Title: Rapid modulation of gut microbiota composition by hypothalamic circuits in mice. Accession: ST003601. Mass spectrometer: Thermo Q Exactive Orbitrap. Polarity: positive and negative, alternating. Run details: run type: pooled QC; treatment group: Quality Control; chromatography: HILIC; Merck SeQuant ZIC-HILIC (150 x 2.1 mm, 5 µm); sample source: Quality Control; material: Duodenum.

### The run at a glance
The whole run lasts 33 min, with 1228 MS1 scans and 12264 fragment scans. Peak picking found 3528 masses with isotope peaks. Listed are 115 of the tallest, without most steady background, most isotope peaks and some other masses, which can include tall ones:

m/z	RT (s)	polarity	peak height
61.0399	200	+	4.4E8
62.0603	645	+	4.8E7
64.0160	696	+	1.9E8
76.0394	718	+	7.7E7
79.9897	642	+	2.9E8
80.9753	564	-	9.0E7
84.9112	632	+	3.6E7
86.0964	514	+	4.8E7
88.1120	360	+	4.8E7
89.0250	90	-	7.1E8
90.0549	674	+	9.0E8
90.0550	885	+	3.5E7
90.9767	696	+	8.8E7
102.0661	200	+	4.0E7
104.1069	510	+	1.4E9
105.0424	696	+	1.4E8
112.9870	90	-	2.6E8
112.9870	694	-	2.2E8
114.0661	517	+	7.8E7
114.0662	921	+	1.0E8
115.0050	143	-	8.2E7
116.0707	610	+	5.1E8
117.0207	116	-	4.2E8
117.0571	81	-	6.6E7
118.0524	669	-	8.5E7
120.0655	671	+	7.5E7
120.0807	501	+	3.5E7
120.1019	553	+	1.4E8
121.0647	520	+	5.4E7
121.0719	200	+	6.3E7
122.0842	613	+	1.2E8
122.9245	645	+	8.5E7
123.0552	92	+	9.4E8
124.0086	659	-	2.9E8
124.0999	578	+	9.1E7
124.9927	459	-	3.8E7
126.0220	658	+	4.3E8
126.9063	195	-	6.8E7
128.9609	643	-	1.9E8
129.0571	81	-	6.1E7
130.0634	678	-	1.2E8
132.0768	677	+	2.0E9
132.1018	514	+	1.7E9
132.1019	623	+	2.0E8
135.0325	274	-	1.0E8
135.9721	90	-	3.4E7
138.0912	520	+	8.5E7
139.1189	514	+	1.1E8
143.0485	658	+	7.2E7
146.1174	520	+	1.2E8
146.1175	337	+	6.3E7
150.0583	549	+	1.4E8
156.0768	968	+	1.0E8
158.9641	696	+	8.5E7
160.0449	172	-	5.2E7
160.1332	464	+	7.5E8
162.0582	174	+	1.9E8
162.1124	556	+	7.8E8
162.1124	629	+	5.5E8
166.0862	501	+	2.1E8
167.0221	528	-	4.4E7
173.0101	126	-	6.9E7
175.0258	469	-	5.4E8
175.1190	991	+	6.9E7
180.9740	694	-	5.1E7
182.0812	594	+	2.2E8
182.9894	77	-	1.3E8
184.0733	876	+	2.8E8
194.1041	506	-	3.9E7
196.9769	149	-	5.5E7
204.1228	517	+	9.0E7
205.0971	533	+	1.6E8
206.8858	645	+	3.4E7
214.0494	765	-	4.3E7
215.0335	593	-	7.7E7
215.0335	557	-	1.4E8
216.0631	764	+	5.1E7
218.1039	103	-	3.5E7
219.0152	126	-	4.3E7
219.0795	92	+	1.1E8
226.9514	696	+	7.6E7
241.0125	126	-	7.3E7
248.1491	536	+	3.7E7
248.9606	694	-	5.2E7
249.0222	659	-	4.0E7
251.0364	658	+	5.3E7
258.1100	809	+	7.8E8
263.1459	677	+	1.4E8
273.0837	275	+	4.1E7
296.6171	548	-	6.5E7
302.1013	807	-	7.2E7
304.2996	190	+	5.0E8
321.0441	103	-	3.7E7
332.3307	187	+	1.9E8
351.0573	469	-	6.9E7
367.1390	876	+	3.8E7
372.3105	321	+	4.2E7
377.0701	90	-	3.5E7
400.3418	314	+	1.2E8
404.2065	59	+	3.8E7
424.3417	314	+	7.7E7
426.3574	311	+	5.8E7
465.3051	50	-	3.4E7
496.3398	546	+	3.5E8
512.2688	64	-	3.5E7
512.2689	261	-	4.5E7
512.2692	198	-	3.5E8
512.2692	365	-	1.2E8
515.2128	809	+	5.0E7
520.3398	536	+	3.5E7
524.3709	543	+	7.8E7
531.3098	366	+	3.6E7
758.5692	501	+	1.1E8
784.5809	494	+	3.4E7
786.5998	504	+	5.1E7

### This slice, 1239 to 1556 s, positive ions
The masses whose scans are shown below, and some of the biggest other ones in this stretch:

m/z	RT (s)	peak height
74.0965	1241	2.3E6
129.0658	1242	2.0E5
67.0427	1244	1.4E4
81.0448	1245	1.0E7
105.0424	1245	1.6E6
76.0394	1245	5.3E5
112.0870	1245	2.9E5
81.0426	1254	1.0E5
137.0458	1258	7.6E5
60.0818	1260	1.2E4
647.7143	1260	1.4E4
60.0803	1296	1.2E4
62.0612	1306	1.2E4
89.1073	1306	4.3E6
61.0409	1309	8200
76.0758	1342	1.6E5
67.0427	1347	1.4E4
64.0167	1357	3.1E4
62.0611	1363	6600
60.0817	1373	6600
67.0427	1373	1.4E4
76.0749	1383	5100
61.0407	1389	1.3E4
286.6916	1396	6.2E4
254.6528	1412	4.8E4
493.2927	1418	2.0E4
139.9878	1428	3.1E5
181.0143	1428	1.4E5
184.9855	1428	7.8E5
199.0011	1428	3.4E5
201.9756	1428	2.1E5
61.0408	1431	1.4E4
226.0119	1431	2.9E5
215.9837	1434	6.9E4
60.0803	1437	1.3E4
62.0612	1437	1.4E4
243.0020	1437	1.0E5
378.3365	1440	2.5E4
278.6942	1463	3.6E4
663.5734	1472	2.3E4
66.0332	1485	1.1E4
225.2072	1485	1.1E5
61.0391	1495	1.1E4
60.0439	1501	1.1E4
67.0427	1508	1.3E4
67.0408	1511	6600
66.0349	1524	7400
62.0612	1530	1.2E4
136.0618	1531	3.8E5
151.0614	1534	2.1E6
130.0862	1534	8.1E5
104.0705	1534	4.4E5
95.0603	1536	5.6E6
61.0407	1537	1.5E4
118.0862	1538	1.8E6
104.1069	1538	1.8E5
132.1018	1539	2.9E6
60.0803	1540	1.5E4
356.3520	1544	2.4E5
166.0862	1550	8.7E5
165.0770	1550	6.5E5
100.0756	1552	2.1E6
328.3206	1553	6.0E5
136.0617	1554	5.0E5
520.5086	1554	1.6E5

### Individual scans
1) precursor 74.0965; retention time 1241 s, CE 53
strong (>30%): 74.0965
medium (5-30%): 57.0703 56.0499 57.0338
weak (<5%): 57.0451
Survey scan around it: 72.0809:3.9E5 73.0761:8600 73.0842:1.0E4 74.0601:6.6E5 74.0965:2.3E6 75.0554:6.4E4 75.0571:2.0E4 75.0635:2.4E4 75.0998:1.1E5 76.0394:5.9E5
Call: Composition C4H12N+; not identified further.

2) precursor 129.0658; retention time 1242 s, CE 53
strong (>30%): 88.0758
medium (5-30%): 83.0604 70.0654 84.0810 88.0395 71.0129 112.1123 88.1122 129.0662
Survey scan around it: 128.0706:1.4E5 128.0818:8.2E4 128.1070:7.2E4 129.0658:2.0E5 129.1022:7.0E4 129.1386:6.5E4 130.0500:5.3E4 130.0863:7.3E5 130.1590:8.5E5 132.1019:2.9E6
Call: Ion C5H9N2O2+, likely [M+H]+ of C5H8N2O2; structure open. Much of the strong signal is not assigned to this ion.

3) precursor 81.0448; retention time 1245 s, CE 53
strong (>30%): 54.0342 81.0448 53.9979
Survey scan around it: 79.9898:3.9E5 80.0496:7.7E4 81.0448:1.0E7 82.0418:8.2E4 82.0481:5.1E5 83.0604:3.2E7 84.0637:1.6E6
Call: Ion C4H5N2+, likely [M+H]+ of C4H4N2; structure open. Estimated probability 0.88.
Possible structures for C4H4N2 [M+H]+ (probability): Pyrimidine, c1cncnc1, p=29% | Pyridazine, c1ccnnc1, p=7% | Pyrazine, c1cnccn1, p=7% | other, p=57%

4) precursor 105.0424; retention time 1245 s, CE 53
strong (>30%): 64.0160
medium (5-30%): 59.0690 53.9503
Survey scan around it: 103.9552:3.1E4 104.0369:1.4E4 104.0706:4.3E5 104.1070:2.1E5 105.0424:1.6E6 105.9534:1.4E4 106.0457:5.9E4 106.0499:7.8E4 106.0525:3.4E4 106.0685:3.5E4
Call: Best ion formula, uncertain: C4H6N2Na+. Estimated probability 0.52.

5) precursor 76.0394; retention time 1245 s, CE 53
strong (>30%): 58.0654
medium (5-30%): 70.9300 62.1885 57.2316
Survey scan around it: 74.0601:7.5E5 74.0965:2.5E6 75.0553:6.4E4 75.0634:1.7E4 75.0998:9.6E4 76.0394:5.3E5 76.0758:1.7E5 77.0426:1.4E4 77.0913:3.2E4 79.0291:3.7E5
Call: Composition C2H6NO2+; not identified further. This scan alone may not settle the call. Much of the strong signal is not assigned to this ion.

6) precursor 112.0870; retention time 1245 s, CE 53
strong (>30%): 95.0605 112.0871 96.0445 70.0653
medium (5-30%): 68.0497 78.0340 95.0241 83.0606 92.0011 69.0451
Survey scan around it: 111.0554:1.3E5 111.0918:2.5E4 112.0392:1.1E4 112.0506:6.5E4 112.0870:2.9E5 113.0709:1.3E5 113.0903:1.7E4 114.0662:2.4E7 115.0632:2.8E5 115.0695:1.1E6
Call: Ion C5H10N3+, likely [M+H]+ of C5H9N3; structure open. Estimated probability 0.72.
Possible structures for C5H9N3 [M+H]+ (probability): 2,5-dihydropyrrole-1-carboximidamide, N=C(N)N1CC=CC1, p=15% | 5-imino-3,4-dihydro-2H-pyridin-6-amine, N=C1CCCN=C1N, p=6% | other, p=79%

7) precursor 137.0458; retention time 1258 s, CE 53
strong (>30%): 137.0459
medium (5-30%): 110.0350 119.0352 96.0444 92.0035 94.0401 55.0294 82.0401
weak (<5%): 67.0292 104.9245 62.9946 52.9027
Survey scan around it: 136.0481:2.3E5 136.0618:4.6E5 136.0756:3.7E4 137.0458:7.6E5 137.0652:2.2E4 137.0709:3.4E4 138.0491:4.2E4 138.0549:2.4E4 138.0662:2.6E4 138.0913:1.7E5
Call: Likely Hypoxanthine, Oc1ncnc2nc[nH]c12 (C5H4N4O, [M+H]+). Estimated probability 0.78. Likely class: Imidazopyrimidines.
Possible structures for C5H4N4O [M+H]+ (probability): Hypoxanthine, Oc1ncnc2nc[nH]c12, p=78% | Allopurinol, Oc1ncnc2n[nH]cc12, p=5% | other, p=17%

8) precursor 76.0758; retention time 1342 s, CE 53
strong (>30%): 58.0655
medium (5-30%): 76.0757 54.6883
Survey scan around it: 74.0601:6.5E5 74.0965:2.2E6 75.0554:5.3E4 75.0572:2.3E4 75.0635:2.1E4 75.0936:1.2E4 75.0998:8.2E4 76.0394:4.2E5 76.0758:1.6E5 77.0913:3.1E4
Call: Tentatively N-Methylethanolamine, CNCCO (C3H9NO, [M+H]+). Estimated probability 0.69. Likely class: Organonitrogen compounds. This scan alone may not settle the call. The spectrum may be mixed.
Possible structures for C3H9NO [M+H]+ (probability): N-Methylethanolamine, CNCCO, p=69% | Trimethylamine N-oxide, C[N+](C)(C)[O-], p=4% | other, p=27%

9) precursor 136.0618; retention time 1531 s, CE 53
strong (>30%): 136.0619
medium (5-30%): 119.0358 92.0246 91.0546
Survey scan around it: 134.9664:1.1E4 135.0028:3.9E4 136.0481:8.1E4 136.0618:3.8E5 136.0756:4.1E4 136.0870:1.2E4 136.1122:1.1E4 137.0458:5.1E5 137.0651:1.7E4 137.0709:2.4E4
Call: Composition C5H6N5+; not identified further. Estimated probability 1.00.

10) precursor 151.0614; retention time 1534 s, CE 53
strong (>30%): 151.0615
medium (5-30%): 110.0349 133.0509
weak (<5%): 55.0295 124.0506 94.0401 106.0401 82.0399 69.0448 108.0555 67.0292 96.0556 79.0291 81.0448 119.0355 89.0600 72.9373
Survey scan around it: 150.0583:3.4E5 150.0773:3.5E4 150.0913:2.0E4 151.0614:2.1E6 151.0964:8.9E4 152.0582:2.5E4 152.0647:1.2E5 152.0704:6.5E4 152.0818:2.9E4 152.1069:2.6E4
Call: Composition C6H7N4O+; not identified further. Estimated probability 1.00. Likely class: Imidazopyrimidines.

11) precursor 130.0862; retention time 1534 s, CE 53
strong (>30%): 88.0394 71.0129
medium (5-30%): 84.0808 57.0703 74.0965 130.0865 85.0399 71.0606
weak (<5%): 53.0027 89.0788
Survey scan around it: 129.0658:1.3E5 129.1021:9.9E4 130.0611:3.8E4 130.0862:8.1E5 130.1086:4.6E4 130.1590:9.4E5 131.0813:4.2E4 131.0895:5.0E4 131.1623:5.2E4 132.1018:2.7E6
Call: Ion C6H12NO2+, likely [M+H]+ of C6H11NO2; structure open. Estimated probability 0.94.
Possible structures for C6H11NO2 [M+H]+ (probability): CC(C)NC(=O)C=CO (in silico), p=9% | 3-propoxyprop-2-enamide, CCCOC=CC(N)=O, p=3% | 3-hydroxy-N-propylprop-2-enamide, CCCNC(=O)C=CO, p=3% | other, p=85%

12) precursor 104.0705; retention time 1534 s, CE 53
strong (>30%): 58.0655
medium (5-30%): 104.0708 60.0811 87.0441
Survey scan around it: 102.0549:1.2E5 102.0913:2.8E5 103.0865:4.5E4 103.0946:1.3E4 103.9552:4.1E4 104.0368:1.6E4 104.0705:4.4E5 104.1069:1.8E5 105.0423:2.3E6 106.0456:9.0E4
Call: Ion C4H10NO2+, likely [M+H]+ of C4H9NO2; structure open. Estimated probability 0.98. Likely class: Carboxylic acids and derivatives.
Possible structures for C4H9NO2 [M+H]+ (probability): 2-aminobutyric acid, CCC(N)C(=O)O, p=14% | other, p=86%

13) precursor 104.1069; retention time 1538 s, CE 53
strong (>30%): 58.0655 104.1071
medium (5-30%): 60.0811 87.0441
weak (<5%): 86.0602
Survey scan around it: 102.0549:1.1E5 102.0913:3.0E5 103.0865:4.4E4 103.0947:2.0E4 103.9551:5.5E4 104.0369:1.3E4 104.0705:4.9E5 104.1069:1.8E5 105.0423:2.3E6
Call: Composition C5H14NO+; not identified further. Estimated probability 1.00. Likely class: Organonitrogen compounds.

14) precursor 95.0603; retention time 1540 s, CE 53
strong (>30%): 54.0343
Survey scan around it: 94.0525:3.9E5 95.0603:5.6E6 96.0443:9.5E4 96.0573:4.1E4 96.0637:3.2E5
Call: Composition C5H7N2+; not identified further. Estimated probability 1.00.

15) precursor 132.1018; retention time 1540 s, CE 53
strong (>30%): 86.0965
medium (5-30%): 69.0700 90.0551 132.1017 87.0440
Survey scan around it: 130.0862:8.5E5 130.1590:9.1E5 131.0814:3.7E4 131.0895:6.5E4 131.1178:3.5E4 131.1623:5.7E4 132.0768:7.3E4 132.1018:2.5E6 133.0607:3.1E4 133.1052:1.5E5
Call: Ion C6H14NO2+, likely [M+H]+ of C6H13NO2; structure open. Estimated probability 0.98. Likely class: Carboxylic acids and derivatives.
Possible structures for C6H13NO2 [M+H]+ (probability): 2-(propylamino)propanoic acid, CCCNC(C)C(=O)O, p=10% | Leucine, CC(C)CC(N)C(=O)O, p=9% | other, p=81%

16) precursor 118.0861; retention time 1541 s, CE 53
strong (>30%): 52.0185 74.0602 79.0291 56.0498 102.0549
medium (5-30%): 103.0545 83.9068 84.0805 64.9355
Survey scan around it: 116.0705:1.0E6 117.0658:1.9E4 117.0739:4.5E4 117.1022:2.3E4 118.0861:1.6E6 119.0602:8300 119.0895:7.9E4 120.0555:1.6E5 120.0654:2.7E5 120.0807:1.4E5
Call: Composition C5H12NO2+; not identified further. Estimated probability 0.99.

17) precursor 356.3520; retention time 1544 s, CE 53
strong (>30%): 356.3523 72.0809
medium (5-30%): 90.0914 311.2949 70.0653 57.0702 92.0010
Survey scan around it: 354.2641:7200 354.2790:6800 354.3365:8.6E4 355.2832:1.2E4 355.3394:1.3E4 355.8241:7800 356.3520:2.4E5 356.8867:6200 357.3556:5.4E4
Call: Ion C22H46NO2+, likely [M+H]+ of C22H45NO2; structure open. Estimated probability 0.99. Likely class: Fatty Acyls.
Possible structures for C22H45NO2 [M+H]+ (probability): 2-(dimethylamino)ethyl octadecanoate, CCCCCCCCCCCCCCCCCC(=O)OCCN(C)C, p=28% | 1-(dimethylamino)ethyl octadecanoate, CCCCCCCCCCCCCCCCCC(=O)OC(C)N(C)C, p=4% | other, p=68%

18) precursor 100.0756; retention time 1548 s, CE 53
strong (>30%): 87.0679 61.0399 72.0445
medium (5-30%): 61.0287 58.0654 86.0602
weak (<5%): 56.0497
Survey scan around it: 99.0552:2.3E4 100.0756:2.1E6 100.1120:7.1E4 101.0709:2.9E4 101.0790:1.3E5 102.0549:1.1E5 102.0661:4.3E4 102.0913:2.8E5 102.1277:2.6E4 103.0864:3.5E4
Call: Composition C5H10NO+; not identified further. Estimated probability 0.90.

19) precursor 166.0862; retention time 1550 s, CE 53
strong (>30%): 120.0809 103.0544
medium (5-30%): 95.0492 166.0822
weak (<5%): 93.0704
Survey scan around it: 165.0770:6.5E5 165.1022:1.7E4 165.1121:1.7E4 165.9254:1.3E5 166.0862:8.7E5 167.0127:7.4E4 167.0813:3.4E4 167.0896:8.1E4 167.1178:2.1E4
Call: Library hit: Phenylalanine; C9H11NO2; [M+H]+; NC(Cc1ccccc1)C(=O)O. No standard was run, so an isomer is possible. Belongs to Carboxylic acids and derivatives.

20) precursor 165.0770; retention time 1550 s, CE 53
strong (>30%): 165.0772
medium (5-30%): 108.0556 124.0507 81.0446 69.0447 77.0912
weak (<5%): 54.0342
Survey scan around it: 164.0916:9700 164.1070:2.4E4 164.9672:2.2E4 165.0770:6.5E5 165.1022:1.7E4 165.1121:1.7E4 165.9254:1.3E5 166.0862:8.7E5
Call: Composition C7H9N4O+; not identified further. Estimated probability 1.00. Likely class: Imidazopyrimidines.

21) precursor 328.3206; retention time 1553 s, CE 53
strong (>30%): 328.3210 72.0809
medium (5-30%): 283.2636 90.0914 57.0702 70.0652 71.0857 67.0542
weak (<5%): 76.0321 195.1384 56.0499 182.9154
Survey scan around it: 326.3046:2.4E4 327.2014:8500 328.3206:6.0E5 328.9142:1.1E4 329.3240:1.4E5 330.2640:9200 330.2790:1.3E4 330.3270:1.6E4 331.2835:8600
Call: Ion C20H42NO2+, likely [M+H]+ of C20H41NO2; structure open. Estimated probability 0.96. Likely class: Fatty Acyls.
Possible structures for C20H41NO2 [M+H]+ (probability): 2-(dimethylamino)ethyl hexadecanoate, CCCCCCCCCCCCCCCC(=O)OCCN(C)C, p=16% | 1-(dimethylamino)ethyl hexadecanoate, CCCCCCCCCCCCCCCC(=O)OC(C)N(C)C, p=9% | other, p=75%

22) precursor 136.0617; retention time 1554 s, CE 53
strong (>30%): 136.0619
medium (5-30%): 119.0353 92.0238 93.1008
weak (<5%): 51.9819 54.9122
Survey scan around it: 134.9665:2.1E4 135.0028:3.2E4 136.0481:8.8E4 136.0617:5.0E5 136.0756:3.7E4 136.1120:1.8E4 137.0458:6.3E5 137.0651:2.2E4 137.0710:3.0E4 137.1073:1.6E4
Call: Composition C5H6N5+; not identified further. Estimated probability 1.00. Likely class: Imidazopyrimidines.

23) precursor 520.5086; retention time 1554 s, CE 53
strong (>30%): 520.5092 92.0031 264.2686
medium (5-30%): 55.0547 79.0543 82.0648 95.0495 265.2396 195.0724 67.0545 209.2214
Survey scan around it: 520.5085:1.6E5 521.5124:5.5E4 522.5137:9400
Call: [M+H-H2O]+ of Cer 18:1;O2/16:0, C34H67NO3 (rule-based lipid annotation).

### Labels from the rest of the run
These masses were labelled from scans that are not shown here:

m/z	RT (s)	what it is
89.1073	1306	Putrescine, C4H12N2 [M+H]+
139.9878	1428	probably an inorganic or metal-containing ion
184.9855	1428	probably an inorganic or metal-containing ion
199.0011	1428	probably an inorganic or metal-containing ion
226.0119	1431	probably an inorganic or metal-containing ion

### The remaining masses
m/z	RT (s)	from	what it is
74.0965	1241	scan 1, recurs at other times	probably C4H12N+ (perhaps background, or a peak's tail)
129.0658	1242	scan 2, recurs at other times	probably C5H8N2O2 [M+H]+ (the spectrum may be mixed) (perhaps background, or a peak's tail)
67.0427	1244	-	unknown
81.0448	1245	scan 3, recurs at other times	probably C4H4N2 [M+H]+ (perhaps background, or a peak's tail)
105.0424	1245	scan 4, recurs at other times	tentatively C4H6N2Na+ (perhaps background, or a peak's tail)
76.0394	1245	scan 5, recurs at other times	probably C2H6NO2+ (the spectrum may be mixed) (perhaps background, or a peak's tail)
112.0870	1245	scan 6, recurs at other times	probably C5H9N3 [M+H]+ (perhaps background, or a peak's tail)
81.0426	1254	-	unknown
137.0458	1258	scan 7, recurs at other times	likely Hypoxanthine, C5H4N4O [M+H]+ (perhaps background, or a peak's tail)
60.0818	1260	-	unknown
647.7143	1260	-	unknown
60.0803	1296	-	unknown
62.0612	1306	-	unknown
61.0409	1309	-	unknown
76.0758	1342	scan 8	tentatively N-Methylethanolamine, C3H9NO [M+H]+ (the spectrum may be mixed)
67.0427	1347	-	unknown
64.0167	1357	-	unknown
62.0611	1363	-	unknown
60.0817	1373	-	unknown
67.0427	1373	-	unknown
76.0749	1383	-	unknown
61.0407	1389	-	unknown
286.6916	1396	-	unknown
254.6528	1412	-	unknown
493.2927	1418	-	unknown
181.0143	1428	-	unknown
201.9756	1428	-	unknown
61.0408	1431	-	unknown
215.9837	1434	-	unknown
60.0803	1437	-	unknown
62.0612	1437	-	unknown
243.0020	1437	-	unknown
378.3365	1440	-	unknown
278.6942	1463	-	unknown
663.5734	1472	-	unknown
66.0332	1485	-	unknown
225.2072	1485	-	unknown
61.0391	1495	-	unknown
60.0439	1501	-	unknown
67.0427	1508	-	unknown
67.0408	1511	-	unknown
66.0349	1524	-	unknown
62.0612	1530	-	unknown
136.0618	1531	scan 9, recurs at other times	C5H6N5+ (perhaps background, or a peak's tail)
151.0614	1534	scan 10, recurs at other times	C6H7N4O+ (perhaps background, or a peak's tail)
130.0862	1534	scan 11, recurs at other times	probably C6H11NO2 [M+H]+ (perhaps background, or a peak's tail)
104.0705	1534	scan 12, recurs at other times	probably C4H9NO2 [M+H]+ (perhaps background, or a peak's tail)
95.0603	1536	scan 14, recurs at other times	C5H7N2+ (perhaps background, or a peak's tail)
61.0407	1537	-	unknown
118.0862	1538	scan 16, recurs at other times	C5H12NO2+ (perhaps background, or a peak's tail)
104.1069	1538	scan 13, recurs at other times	C5H14NO+ (perhaps background, or a peak's tail)
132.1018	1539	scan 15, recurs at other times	probably C6H13NO2 [M+H]+ (perhaps background, or a peak's tail)
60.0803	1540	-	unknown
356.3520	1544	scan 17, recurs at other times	probably C22H45NO2 [M+H]+ (perhaps background, or a peak's tail)
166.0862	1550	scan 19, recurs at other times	putatively Phenylalanine, C9H11NO2 [M+H]+ (perhaps background, or a peak's tail)
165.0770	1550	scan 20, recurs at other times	C7H9N4O+ (perhaps background, or a peak's tail)
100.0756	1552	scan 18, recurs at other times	C5H10NO+ (perhaps background, or a peak's tail)
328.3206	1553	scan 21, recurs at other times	probably C20H41NO2 [M+H]+ (perhaps background, or a peak's tail)
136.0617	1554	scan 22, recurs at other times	C5H6N5+ (perhaps background, or a peak's tail)
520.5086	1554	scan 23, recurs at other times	Cer 18:1;O2/16:0, C34H67NO3 [M+H-H2O]+ (perhaps background, or a peak's tail)